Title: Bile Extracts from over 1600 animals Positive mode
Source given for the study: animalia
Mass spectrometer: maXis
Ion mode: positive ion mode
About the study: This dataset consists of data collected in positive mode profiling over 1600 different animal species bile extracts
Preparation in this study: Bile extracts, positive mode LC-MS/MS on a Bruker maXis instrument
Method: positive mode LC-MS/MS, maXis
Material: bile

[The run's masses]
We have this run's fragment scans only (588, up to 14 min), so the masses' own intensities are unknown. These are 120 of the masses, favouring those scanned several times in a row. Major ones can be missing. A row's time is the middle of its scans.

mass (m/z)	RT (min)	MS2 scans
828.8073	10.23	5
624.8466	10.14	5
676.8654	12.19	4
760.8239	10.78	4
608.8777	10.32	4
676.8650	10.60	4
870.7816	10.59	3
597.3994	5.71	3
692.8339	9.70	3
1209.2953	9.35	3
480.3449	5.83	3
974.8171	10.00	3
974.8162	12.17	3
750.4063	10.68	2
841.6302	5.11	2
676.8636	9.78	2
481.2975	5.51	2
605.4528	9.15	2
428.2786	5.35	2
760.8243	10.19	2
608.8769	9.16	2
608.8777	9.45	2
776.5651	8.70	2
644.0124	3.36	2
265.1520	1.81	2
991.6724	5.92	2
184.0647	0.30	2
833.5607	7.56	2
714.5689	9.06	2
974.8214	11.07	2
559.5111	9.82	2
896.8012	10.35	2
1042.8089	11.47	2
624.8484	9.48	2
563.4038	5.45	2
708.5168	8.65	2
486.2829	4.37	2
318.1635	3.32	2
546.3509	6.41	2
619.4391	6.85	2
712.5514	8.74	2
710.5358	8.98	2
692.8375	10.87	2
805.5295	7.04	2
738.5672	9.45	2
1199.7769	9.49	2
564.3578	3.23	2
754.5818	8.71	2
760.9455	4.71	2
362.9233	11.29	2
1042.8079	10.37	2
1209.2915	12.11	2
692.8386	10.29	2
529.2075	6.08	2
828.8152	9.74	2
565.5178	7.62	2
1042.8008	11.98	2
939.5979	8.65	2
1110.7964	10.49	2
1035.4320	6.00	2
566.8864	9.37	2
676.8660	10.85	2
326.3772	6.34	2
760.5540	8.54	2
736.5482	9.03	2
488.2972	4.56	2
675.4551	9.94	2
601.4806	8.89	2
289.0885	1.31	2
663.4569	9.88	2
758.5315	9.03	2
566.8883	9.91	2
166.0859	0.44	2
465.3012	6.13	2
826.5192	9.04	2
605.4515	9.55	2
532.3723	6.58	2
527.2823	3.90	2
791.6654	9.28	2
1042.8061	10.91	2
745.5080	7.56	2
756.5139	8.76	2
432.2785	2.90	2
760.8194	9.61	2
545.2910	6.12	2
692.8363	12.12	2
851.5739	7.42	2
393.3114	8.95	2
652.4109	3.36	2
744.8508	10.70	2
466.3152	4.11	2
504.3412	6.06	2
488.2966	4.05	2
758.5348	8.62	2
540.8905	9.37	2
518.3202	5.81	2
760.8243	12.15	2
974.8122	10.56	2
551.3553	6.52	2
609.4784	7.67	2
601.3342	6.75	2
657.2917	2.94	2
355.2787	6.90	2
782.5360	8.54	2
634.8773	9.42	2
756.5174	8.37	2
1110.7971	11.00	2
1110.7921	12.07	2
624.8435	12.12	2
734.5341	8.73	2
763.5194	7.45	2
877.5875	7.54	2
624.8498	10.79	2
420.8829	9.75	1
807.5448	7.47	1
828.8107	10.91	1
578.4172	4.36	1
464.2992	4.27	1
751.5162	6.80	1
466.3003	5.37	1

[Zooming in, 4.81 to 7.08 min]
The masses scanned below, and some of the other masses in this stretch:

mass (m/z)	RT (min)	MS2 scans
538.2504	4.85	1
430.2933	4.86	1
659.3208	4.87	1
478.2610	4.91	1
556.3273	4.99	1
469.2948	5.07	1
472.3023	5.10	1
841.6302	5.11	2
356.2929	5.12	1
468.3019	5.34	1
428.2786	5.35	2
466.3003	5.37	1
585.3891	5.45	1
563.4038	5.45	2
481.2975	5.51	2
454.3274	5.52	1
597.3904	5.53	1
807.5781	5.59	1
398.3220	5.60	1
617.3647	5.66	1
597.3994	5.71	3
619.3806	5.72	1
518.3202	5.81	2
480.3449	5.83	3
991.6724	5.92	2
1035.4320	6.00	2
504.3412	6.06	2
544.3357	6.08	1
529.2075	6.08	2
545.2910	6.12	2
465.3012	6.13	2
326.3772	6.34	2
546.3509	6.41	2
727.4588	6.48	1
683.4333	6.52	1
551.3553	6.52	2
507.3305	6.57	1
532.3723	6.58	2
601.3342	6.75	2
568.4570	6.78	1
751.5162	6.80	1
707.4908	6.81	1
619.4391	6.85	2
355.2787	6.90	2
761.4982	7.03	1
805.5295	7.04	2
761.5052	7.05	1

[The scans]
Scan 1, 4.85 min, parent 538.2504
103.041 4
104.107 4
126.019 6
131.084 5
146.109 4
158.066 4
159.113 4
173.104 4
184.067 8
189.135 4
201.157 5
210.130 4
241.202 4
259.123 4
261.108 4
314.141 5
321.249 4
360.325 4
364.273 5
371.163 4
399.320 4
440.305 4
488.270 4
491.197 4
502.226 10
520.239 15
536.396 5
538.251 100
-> Precursor loses H2O to 520.239. Small ions: 126.019 C5H4NO3+, 104.107 C5H14NO+. Commonly read as 104.107 (choline), though other structures fit. No confident formula. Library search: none.

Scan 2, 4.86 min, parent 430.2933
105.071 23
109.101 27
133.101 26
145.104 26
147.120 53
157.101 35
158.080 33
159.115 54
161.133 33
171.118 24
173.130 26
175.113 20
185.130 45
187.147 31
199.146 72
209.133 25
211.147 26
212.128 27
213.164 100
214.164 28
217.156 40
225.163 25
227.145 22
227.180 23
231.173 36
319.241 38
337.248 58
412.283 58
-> [M+H-2H2O]+ of C26H43NO6; best candidate, uncertain: glycocholic acid, CC(CCC(=O)NCC(=O)O)C1CCC2C3C(O)CC4CC(O)CCC4(C)C3CC(O)C12C. Class: Steroids and steroid derivatives.
Structure candidates for C26H43NO6 [M+H-2H2O]+, most likely first:
  glycocholic acid, CC(CCC(=O)NCC(=O)O)C1CCC2C3C(O)CC4CC(O)CCC4(C)C3CC(O)C12C 66%
  CC(CCC(=O)NCC(=O)O)C1CCC2C3(O)CCC4CC(O)CCC4(C)C3CC(O)C12C 6%
  not listed 28%
Peak formulas, by exact mass:
  m/z 105.071 C8H9+
  m/z 109.101 C8H13+
  m/z 133.101 C10H13+
  m/z 157.101 C12H13+
  m/z 158.080 C7H12NO3+
  m/z 159.115 C12H15+
  m/z 161.133 C12H17+
  m/z 171.118 C13H15+
  m/z 173.130 C13H17+
  m/z 175.113 C12H15O+
  m/z 187.147 C14H19+
  m/z 199.146 C15H19+
  m/z 209.133 C16H17+
  m/z 211.147 C16H19+
  m/z 212.128 C11H18NO3+
  m/z 213.164 C16H21+
  m/z 225.163 C17H21+
  m/z 227.145 C16H19O+
  m/z 227.180 C17H23+
  m/z 231.173 C16H23O+
  m/z 319.241 C24H31+
  m/z 412.283 C26H38NO3+ (loss of H2O)

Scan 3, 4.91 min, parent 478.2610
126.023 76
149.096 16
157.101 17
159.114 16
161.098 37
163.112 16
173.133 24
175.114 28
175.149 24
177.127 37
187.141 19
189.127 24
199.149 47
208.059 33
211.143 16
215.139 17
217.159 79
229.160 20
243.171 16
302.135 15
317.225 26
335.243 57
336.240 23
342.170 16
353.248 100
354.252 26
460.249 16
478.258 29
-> Ion C26H40NO5S+, likely [M+H]+ of C26H39NO5S; structure open. Class: Steroids and steroid derivatives.
Structure candidates, most likely first:
  CC(CCC(=O)NCCS(=O)(=O)O)C1CCC2C3C=CC4=CC(=O)CCC4(C)C3CCC12C as [M+H]+ (in silico) 17%
  CC(CCC(=O)NCCS(=O)(=O)O)C1CCC2C3C(O)CC4=CC(=O)CCC4(C)C3CCC12C as [M+H-H2O]+ 6%
  not listed 77%
Peak formulas, by exact mass:
  m/z 126.023 C2H8NO3S+
  m/z 149.096 C10H13O+
  m/z 157.101 C12H13+
  m/z 161.098 C8H17OS+
  m/z 163.112 C11H15O+
  m/z 173.133 C13H17+
  m/z 175.114 C9H19OS+
  m/z 175.149 C13H19+
  m/z 177.127 C12H17O+
  m/z 189.127 C13H17O+
  m/z 199.149 C15H19+
  m/z 208.059 C10H10NO4+
  m/z 217.159 C15H21O+
  m/z 302.135 C17H20NO4+
  m/z 317.225 C24H29+
  m/z 460.249 C26H38NO4S+ (loss of H2O)
  m/z 478.258 precursor

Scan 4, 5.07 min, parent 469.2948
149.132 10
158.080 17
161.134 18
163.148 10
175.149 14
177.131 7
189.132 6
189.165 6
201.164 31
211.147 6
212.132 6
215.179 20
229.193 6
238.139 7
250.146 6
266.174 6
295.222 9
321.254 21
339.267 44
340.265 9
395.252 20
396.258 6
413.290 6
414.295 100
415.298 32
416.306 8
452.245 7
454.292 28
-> Small ions: 163.148 C12H19+. No confident formula. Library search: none.

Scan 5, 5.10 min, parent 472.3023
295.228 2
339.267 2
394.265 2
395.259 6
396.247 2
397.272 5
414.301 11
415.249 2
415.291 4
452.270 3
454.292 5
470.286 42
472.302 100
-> Ion formula C26H43NNaO5+; adduct and structure open.

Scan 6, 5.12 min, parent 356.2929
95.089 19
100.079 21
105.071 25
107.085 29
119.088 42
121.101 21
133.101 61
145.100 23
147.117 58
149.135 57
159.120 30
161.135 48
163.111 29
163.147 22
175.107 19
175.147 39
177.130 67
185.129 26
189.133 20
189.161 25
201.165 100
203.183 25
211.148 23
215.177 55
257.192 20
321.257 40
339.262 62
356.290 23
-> Tentative composition C24H38NO+.

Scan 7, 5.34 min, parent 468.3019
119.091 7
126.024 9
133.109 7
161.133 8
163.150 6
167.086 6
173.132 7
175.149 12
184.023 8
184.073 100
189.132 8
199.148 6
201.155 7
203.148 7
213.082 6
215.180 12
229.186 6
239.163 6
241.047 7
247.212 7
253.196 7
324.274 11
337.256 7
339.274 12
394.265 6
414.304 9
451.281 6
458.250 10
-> Tentative composition C22H47NO7P+. This scan alone may not settle the call.
Peak formulas, by exact mass:
  m/z 161.133 C12H17+
  m/z 167.086 C13H11+
  m/z 173.132 C13H17+
  m/z 175.149 C13H19+
  m/z 184.073 C5H15NO4P+
  m/z 199.148 C15H19+
  m/z 215.180 C16H23+
  m/z 239.163 C14H23O3+
  m/z 253.196 C19H25+
  m/z 451.281 C22H44O7P+ (loss of NH3)

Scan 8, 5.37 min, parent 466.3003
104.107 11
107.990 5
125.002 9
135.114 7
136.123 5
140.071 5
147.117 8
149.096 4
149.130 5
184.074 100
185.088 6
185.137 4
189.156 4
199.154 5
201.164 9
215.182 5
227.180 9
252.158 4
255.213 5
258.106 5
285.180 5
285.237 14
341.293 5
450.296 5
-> Small ions: 147.117 C11H15+, 104.107 C5H14NO+. No confident formula. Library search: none.

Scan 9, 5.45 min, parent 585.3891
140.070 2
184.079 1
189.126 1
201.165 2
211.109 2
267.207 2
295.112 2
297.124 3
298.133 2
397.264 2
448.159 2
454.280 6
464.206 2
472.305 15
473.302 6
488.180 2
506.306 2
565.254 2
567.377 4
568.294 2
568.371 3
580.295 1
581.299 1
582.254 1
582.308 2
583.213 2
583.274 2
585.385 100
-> Ion C32H54N2NaO6+, likely [M+Na]+ of C32H54N2O6; structure open. Class: Steroids and steroid derivatives. This scan alone may not settle the call.
Peak formulas, by exact mass:
  m/z 140.070 C7H10NO2+
  m/z 201.165 C15H21+
  m/z 397.264 C19H38N2NaO5+
  m/z 567.377 C32H52N2NaO5+ (loss of H2O)
  m/z 585.385 precursor

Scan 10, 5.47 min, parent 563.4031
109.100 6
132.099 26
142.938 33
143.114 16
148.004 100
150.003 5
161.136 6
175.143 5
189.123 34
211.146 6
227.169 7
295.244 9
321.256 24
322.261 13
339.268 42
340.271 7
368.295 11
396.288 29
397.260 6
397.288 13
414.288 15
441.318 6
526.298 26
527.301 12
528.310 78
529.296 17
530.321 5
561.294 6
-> Comes out with scan 9, and together they fit one molecule, C32H54N2O6, as [M+Na]+ there and [M+H]+ here. So this ion is probably C32H55N2O6+.

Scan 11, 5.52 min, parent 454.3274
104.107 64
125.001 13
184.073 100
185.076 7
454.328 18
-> Likely the lipid LPC O-14:0 (C22H48NO6P, [M+H]+).
Peak formulas, by exact mass:
  m/z 104.107 C5H14NO+
  m/z 125.001 C2H6O4P+
  m/z 184.073 C5H15NO4P+
  m/z 454.328 precursor

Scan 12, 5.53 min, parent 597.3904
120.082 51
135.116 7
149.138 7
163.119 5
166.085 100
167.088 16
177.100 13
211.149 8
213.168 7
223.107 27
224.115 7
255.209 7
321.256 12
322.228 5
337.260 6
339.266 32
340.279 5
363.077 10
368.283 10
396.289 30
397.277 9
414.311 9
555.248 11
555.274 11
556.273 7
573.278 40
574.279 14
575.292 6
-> Tentative composition C35H53N2O6+.
Structure candidates for C35H52N2O6 [M+H]+, most likely first:
  CC(CCC(=O)NC(CCC(=O)Nc1ccccc1)C(=O)O)C1CCC2C3C(O)CC4CC(O)CCC4(C)C3CCC12C 15%
  not listed 85%
Peak formulas, by exact mass:
  m/z 135.116 C10H15+
  m/z 166.085 C9H12NO2+
  m/z 211.149 C16H19+
  m/z 223.107 C11H15N2O3+
  m/z 337.260 C17H37O6+
  m/z 396.289 C26H38NO2+
  m/z 397.277 C26H37O3+

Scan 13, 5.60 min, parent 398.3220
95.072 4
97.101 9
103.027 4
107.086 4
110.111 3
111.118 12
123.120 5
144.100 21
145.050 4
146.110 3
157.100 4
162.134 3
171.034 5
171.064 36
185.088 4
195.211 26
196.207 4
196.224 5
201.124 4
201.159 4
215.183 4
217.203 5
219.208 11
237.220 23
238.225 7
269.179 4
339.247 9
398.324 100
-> Tentative composition C23H44NO4+. This scan alone may not settle the call.
Peak formulas, by exact mass:
  m/z 97.101 C7H13+
  m/z 107.086 C8H11+
  m/z 111.118 C8H15+
  m/z 145.050 C6H9O4+
  m/z 157.100 C12H13+
  m/z 171.064 C8H11O4+
  m/z 195.211 C14H27+
  m/z 196.207 C13H26N+
  m/z 237.220 C16H29O+
  m/z 398.324 precursor

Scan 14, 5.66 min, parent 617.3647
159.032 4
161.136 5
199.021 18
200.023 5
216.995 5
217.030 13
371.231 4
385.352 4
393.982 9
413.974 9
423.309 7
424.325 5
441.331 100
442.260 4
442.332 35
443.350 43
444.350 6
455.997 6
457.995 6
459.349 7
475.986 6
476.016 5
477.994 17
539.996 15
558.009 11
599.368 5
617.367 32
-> Ion C33H54NaO9+, likely [M+Na]+ of C33H54O9; structure open. Class: Steroids and steroid derivatives. This scan alone may not settle the call.
Peak formulas, by exact mass:
  m/z 199.021 C6H8NaO6+
  m/z 216.995 C5H6NaO8+
  m/z 217.030 C6H10NaO7+
  m/z 441.331 C27H46NaO3+
  m/z 459.349 C29H47O4+
  m/z 617.367 precursor

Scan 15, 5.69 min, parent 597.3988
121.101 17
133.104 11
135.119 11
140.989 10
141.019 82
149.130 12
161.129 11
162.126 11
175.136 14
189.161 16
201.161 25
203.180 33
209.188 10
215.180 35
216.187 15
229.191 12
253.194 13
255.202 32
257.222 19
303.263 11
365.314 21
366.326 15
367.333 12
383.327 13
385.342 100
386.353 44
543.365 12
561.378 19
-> Ion C33H57O9+, likely [M+H]+ of C33H56O9; structure open. Class: Steroids and steroid derivatives.
Peak formulas, by exact mass:
  m/z 121.101 C9H13+
  m/z 141.019 C6H5O4+
  m/z 203.180 C15H23+
  m/z 209.188 C14H25O+
  m/z 215.180 C16H23+
  m/z 253.194 C19H25+
  m/z 367.333 C27H43+
  m/z 383.327 C27H43O+
  m/z 385.342 C27H45O+
  m/z 543.365 C33H51O6+ (loss of 3 H2O)
  m/z 561.378 C33H53O7+ (loss of 2 H2O)

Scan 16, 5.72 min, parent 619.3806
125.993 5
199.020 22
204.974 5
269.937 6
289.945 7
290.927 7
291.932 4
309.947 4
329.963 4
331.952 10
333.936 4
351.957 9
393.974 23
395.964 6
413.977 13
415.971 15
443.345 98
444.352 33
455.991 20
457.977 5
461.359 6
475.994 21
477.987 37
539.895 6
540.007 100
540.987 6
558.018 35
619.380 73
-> Appears at about the same time as scan 15, and the two masses fit one molecule, C33H56O9, as [M+H]+ there and [M+Na]+ here. The ion is then C33H56NaO9+.

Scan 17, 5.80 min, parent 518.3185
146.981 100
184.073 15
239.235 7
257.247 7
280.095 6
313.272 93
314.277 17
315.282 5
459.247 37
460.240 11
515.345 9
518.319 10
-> Tentatively the lipid LPC 16:0 (C24H50NO7P, [M+Na]+).
Peak formulas, by exact mass:
  m/z 146.981 C2H5NaO4P+
  m/z 239.235 C16H31O+
  m/z 257.247 C16H33O2+
  m/z 313.272 C19H37O3+
  m/z 459.247 C21H41NaO7P+ (loss of C3H9N)
  m/z 460.240 C20H40NNaO7P+ (loss of C4H10)
  m/z 518.319 precursor

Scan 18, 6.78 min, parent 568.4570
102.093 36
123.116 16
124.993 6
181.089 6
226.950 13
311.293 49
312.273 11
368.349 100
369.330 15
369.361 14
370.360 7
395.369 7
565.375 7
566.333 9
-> Ion C33H62NO6+, likely [M+H]+ of C33H61NO6; structure open.
Structure candidates for C33H61NO6 [M+H]+, most likely first:
  CCCCCCCCCCCCCCCCCC(=O)OCCN1C(C)(C)CC(OC(=O)CCC(=O)O)CC1(C)C (in silico) 22%
  not listed 78%
Peak formulas, by exact mass:
  m/z 123.116 C9H15+
  m/z 311.293 C20H39O2+
  m/z 368.349 C23H46NO2+

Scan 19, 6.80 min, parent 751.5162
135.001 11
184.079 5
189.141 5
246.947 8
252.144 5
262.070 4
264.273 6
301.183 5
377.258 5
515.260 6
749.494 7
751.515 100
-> Tentative composition C38H76N2O10P+. This scan alone may not settle the call.

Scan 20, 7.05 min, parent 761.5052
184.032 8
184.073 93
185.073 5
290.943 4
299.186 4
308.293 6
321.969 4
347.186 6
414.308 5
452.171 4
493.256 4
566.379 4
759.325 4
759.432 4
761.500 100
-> Tentatively the lipid PS 33:3 (C39H70NO10P, [M+NH4]+).
Peak formulas, by exact mass:
  m/z 184.073 C5H15NO4P+
  m/z 308.293 C20H38NO+
  m/z 452.171 C18H31NO10P+
  m/z 493.256 C23H42O9P+
  m/z 566.379 C28H57NO8P+
  m/z 761.500 precursor

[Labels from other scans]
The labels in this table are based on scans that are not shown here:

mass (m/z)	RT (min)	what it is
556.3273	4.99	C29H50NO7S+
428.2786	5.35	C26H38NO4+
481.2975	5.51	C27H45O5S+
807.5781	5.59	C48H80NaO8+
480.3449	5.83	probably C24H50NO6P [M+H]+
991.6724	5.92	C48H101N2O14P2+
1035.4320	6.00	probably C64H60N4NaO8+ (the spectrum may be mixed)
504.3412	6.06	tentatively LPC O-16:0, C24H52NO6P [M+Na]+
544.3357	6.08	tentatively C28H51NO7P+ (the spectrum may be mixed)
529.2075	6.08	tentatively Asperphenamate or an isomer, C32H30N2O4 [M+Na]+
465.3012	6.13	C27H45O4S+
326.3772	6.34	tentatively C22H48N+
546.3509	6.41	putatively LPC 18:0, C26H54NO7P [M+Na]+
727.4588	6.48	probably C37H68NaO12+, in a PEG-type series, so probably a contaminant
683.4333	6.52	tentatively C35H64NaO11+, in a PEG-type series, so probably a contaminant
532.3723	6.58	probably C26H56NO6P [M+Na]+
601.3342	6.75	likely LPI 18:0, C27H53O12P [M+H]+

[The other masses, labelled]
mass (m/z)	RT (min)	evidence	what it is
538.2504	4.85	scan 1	no label
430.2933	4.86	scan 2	tentatively glycocholic acid, C26H43NO6 [M+H-2H2O]+
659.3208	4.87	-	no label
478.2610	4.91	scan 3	probably C26H39NO5S [M+H]+
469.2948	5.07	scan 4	no label
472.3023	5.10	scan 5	probably C26H43NNaO5+
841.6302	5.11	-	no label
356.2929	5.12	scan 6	tentatively C24H38NO+
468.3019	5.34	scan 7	tentatively C22H47NO7P+
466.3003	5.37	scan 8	no label
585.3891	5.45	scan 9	probably C32H54N2O6 [M+Na]+
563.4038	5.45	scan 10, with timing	probably [M+H]+ of the molecule that gives 585.3891 (C32H54N2O6)
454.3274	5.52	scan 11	likely LPC O-14:0, C22H48NO6P [M+H]+
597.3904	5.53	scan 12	tentatively C35H53N2O6+
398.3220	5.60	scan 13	tentatively C23H44NO4+
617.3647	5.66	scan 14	probably C33H54O9 [M+Na]+
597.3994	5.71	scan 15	probably C33H56O9 [M+H]+
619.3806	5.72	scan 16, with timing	probably [M+Na]+ of the molecule that gives 597.3994 (C33H56O9)
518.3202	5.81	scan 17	tentatively LPC 16:0, C24H50NO7P [M+Na]+
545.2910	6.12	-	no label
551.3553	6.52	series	likely an ethoxylated polymer, one of a series 44.026 Da apart in neutral mass
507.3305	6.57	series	likely an ethoxylated polymer, one of a series 44.026 Da apart in neutral mass
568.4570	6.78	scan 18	probably C33H61NO6 [M+H]+
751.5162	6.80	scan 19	tentatively C38H76N2O10P+
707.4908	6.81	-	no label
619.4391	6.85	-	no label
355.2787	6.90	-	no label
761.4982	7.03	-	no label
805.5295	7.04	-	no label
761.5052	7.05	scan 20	tentatively PS 33:3, C39H70NO10P [M+NH4]+

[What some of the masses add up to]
- At 5.45 min, 2 masses probably come from one molecule, C32H54N2O6: 585.3891 [M+Na]+ and 563.4038 [M+H]+.
- At 5.71 min, 2 masses probably come from one molecule, C33H56O9: 597.3994 [M+H]+ and 619.3806 [M+Na]+.